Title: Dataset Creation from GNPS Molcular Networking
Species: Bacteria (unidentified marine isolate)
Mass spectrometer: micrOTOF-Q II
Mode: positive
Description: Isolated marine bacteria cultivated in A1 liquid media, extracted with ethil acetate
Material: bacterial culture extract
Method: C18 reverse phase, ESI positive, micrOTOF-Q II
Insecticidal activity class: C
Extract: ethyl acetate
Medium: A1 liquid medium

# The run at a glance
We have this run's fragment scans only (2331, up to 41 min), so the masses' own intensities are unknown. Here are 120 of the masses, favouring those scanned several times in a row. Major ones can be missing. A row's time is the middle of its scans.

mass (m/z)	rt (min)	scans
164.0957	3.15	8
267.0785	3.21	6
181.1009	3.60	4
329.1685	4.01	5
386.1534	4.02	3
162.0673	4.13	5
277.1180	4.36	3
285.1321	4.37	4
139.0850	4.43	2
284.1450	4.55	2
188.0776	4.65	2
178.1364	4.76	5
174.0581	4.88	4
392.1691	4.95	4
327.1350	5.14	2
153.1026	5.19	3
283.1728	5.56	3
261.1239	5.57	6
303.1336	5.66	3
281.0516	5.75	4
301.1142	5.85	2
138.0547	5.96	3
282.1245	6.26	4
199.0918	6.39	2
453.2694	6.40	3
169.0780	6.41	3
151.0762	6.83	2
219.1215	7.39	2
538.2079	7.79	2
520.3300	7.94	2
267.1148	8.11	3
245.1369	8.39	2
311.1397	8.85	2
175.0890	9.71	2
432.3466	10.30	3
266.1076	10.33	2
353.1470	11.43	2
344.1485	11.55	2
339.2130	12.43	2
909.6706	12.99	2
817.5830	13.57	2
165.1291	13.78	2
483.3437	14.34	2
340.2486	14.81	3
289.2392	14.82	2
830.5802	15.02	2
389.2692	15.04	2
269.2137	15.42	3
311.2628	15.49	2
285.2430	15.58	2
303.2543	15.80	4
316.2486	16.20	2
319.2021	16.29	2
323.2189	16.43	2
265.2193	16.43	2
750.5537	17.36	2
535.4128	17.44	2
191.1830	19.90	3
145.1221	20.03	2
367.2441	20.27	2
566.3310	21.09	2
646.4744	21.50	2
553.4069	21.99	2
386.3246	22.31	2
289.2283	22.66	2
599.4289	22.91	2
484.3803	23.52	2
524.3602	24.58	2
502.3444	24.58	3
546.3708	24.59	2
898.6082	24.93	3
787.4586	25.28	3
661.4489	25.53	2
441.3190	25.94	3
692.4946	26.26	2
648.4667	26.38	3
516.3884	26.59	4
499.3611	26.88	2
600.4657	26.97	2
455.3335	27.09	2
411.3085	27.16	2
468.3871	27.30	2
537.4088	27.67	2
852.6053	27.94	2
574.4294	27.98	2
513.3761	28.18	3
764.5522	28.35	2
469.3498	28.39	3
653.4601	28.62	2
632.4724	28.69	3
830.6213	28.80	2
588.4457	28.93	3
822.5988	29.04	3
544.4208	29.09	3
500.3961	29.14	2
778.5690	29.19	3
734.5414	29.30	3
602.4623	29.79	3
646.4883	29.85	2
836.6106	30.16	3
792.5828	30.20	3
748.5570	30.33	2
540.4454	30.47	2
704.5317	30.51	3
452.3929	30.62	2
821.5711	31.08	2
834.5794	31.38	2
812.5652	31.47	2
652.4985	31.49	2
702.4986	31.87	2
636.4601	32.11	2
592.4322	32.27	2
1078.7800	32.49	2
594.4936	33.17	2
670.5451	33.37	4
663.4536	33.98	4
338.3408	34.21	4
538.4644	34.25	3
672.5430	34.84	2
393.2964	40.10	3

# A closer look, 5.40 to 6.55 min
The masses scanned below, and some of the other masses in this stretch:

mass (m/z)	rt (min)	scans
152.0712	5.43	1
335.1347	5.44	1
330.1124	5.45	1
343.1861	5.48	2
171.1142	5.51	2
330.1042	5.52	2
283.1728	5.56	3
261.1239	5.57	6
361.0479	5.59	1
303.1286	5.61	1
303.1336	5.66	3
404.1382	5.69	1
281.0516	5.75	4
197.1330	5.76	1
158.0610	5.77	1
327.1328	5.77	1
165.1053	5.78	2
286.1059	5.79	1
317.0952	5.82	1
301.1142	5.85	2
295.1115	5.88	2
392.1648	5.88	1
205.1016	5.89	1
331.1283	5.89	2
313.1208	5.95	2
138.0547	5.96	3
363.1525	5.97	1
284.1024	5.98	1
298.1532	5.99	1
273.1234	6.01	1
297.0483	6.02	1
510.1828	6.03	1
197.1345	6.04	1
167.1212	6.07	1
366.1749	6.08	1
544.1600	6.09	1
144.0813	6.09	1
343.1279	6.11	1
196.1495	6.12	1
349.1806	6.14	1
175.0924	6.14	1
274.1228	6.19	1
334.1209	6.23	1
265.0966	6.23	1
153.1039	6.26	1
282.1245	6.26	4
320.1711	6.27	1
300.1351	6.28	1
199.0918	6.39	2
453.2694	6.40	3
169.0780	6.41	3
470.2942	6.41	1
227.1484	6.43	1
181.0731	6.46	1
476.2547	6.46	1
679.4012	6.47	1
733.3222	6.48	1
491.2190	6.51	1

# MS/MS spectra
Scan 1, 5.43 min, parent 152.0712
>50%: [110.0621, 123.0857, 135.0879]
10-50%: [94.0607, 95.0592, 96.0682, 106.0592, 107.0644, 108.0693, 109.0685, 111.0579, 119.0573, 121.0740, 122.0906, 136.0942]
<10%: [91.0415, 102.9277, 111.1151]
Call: Tentative composition C8H10NO2+. A better scan would help confirm this. Much of the strong signal is not assigned to this ion.

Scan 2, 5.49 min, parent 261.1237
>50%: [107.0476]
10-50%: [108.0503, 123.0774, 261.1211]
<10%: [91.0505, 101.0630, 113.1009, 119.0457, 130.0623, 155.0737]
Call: Tentatively cyclo(tyrosyl-prolyl), O=C1NC(Cc2ccc(O)cc2)C(=O)N2CCCC12 or a related isomer (C14H16N2O3, [M+H]+).
Peaks: m/z 91.0505 C2H7N2O2+ | m/z 107.0476 C7H7O+ | m/z 119.0457 C3H7N2O3+ | m/z 123.0774 C3H11N2O3+ | m/z 261.1211 precursor

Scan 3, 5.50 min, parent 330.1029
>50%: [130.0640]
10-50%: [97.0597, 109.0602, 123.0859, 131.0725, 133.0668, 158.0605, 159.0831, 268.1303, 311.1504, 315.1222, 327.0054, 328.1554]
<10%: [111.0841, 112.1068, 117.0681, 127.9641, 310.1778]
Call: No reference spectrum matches. No confident formula.

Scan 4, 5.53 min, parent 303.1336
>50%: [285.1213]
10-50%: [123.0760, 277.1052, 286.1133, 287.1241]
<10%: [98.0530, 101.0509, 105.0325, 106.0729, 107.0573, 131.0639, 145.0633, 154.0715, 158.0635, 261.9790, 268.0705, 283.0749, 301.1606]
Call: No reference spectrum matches. Candidate ion formulas, none certain: C16H19N2O4+ 0.72. If right, neutral C16H18N2O4, [M+H]+. If C16H19N2O4+: assigned product ions: 285.1213 C16H17N2O3+, 145.0633 C10H9O+, 123.0760 C3H11N2O3+, 105.0325 C7H5O+. Mass differences fit H2O to 285.1213.

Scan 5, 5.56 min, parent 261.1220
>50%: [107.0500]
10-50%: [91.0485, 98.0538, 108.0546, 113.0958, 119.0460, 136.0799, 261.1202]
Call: Ion C14H17N2O3+, likely [M+H]+ of C14H16N2O3; structure open.
Candidates for C14H16N2O3 [M+H]+, with the chance of each: cyclo(tyrosyl-prolyl), O=C1NC(Cc2ccc(O)cc2)C(=O)N2CCCC12 (19%) | other (81%)
Peaks: m/z 91.0485 C2H7N2O2+ | m/z 107.0500 C7H7O+ | m/z 113.0958 C7H13O+ | m/z 119.0460 C3H7N2O3+ | m/z 261.1202 precursor

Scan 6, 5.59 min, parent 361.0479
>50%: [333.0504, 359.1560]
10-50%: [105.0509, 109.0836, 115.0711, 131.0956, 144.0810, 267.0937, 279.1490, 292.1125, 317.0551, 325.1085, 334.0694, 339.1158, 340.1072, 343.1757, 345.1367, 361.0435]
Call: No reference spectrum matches. No confident formula. Mass differences fit CO to 333.0504, CO2 to 317.0551.

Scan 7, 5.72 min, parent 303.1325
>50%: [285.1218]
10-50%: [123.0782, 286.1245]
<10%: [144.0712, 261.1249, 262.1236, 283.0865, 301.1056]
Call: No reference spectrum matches. Candidate ion formulas, none certain: C14H20N2NaO4+ 0.19. Mass differences fit H2O to 285.1218.

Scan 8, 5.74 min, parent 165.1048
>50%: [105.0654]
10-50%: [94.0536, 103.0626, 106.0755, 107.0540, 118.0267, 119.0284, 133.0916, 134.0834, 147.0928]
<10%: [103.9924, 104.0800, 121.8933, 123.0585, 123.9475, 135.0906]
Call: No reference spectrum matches. No confident formula. Mass differences fit H2O to 147.0928.

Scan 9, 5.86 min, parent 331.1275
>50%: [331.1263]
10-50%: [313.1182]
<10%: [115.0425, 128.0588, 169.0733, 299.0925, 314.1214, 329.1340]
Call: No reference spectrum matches. Candidate ion formulas, none certain: C17H19N2O5+ 0.49. Mass differences fit C6H10O5 to 169.0733.

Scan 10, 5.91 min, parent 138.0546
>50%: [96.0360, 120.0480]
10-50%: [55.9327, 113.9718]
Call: Tentative composition C7H8NO2+. Much of the strong signal is not assigned to this ion.

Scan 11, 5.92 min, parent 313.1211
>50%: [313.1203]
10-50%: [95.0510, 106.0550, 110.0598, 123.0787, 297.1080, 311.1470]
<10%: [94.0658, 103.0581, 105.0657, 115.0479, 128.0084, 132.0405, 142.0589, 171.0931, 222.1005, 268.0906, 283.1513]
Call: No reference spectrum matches. No confident formula. By mass alone: 142.0589 C5H8N3O2+, 115.0479 C4H7N2O2+, 94.0658 C6H8N+.

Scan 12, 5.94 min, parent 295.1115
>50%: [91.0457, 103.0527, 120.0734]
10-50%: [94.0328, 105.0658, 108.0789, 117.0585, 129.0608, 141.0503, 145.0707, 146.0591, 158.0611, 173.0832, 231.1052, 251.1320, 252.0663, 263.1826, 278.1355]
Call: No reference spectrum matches. No confident formula.

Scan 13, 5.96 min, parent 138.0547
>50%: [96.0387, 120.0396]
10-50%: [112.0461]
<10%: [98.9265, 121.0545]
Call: Ion formula C7H8NO2+; adduct and structure open. A better scan would help confirm this. Much of the strong signal is not assigned to this ion.

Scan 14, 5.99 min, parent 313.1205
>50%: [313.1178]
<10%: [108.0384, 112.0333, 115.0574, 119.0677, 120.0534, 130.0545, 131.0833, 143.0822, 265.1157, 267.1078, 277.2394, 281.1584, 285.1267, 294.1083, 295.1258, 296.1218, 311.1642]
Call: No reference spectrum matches. No confident formula. Mass differences fit CH4S to 265.1157.

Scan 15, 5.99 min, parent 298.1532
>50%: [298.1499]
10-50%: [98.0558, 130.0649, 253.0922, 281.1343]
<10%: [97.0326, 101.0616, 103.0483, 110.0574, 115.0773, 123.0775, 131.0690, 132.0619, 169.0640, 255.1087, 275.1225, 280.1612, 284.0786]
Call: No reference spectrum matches. No confident formula. Mass differences fit C2H7N to 253.0922. By mass alone: 103.0483 C3H7N2O2+.

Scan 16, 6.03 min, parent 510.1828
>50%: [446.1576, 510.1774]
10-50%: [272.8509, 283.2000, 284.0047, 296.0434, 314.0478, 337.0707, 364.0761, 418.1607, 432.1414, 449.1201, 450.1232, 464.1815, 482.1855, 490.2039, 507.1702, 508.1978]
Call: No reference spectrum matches. No confident formula. Mass differences fit CO to 482.1855.

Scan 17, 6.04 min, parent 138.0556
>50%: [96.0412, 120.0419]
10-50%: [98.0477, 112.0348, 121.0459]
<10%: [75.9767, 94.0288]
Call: Ion formula C7H8NO2+; adduct and structure open. A better scan would help confirm this. Much of the strong signal is not assigned to this ion.

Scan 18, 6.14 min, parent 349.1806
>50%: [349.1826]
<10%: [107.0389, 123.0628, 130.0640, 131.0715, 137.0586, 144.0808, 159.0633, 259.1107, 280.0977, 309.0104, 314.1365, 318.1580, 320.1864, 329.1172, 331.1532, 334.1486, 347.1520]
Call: Tentative composition C14H30NaO8+. Another ion of the same compound would help confirm this.

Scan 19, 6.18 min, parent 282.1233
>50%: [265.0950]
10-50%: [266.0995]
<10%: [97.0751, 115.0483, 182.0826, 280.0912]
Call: Ion C16H16N3O2+, likely [M+H]+ of C16H15N3O2; structure open.
Peaks: m/z 97.0751 C5H9N2+ | m/z 115.0483 C4H7N2O2+ | m/z 265.0950 C16H13N2O2+ loss of NH3

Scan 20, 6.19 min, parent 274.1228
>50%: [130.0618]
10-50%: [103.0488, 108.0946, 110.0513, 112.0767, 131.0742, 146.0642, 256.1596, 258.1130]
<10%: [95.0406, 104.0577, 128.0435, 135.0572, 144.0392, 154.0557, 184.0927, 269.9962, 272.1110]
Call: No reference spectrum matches. Candidate ion formulas, none certain: C11H20N3O3S+ 0.11.

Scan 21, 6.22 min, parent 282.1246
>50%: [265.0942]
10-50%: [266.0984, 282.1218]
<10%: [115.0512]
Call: Ion C16H16N3O2+, likely [M+H]+ of C16H15N3O2; structure open. A better scan would help confirm this.
Peaks: m/z 115.0512 C4H7N2O2+ | m/z 265.0942 C16H13N2O2+ loss of NH3 | m/z 282.1218 precursor

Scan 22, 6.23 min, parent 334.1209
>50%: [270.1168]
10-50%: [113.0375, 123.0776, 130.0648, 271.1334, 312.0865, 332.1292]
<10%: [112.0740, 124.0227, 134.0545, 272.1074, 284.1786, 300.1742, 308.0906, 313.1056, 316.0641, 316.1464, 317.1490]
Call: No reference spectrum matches. Candidate ion formulas, none certain: C16H20N3O3S+ 0.33.

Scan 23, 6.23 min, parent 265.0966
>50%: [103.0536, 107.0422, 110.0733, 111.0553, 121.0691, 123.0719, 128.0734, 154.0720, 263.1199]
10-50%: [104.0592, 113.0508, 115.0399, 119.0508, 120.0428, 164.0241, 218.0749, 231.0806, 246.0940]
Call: Appears at about the same time as scan 19, and the two masses fit one molecule, C16H15N3O2, as [M+H]+ there and [M+H-NH3]+ here. So this ion is probably C16H13N2O2+.

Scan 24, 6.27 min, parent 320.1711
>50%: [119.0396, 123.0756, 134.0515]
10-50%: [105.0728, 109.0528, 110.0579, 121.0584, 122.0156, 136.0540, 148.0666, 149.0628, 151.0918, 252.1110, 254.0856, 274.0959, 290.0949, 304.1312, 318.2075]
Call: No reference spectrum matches. No confident formula.

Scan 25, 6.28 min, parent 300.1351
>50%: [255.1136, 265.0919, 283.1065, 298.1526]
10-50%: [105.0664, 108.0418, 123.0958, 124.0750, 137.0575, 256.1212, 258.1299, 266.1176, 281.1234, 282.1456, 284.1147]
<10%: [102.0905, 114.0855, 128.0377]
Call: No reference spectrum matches. No confident formula. Mass differences fit NH3 to 283.1065, CH3NO to 255.1136.

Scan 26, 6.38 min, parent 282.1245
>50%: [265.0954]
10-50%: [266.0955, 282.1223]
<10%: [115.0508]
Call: Tentative composition C16H16N3O2+.
Peaks: m/z 115.0508 C4H7N2O2+ | m/z 265.0954 C16H13N2O2+ loss of NH3 | m/z 282.1223 precursor

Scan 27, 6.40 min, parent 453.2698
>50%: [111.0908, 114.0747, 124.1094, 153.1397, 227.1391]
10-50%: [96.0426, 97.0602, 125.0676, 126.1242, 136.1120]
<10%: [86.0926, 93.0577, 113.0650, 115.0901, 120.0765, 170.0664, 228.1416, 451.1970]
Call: Possibly a dimer of the ion at 227.1391. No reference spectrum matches. No confident formula. By mass alone: 153.1397 C9H17N2+, 136.1120 C9H14N+.

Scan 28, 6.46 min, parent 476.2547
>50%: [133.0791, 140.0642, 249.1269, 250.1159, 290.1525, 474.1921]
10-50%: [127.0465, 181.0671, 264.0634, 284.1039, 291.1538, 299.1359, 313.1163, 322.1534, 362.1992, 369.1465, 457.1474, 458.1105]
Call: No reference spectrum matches. No confident formula.

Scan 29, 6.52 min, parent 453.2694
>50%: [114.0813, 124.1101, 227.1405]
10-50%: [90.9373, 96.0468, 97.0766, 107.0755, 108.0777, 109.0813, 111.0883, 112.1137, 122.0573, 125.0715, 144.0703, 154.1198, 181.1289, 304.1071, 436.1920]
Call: Possibly a dimer of the ion at 227.1405. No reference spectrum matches. No confident formula. By mass alone: 97.0766 C5H9N2+.

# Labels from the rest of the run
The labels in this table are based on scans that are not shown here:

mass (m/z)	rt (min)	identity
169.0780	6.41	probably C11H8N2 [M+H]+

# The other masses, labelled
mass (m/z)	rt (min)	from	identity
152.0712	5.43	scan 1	tentatively C8H10NO2+ (the spectrum may be mixed)
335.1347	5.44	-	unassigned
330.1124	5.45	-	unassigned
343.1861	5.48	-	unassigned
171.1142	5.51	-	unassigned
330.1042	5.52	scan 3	unassigned
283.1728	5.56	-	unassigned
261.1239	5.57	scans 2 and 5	tentatively cyclo(tyrosyl-prolyl) or an isomer, C14H16N2O3 [M+H]+
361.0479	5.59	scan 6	unassigned
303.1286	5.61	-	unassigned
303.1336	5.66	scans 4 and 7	unassigned
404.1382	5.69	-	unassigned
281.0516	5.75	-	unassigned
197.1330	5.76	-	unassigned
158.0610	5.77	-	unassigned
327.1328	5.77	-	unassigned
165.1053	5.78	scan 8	unassigned
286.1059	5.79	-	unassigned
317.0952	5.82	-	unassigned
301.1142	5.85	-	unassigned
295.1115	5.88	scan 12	unassigned
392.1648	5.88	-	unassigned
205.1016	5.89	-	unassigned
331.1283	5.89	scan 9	unassigned
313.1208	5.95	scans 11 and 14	unassigned
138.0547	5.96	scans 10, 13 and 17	tentatively C7H8NO2+ (the spectrum may be mixed)
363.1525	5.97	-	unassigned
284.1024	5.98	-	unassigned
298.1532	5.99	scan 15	unassigned
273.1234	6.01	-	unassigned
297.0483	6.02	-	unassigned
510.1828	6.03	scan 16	unassigned
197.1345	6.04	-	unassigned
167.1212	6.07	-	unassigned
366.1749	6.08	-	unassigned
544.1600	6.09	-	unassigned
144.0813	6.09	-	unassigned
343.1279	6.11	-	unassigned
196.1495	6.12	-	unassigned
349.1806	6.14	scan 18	tentatively C14H30NaO8+
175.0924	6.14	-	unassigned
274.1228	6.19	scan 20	unassigned
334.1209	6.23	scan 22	unassigned
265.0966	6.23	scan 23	tentatively C16H13N2O2+
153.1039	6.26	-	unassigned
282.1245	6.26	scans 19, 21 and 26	probably C16H15N3O2 [M+H]+
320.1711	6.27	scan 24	unassigned
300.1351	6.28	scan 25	unassigned
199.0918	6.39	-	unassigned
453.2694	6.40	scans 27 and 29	unassigned
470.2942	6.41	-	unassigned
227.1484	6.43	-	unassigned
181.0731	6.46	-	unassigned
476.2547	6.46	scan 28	unassigned
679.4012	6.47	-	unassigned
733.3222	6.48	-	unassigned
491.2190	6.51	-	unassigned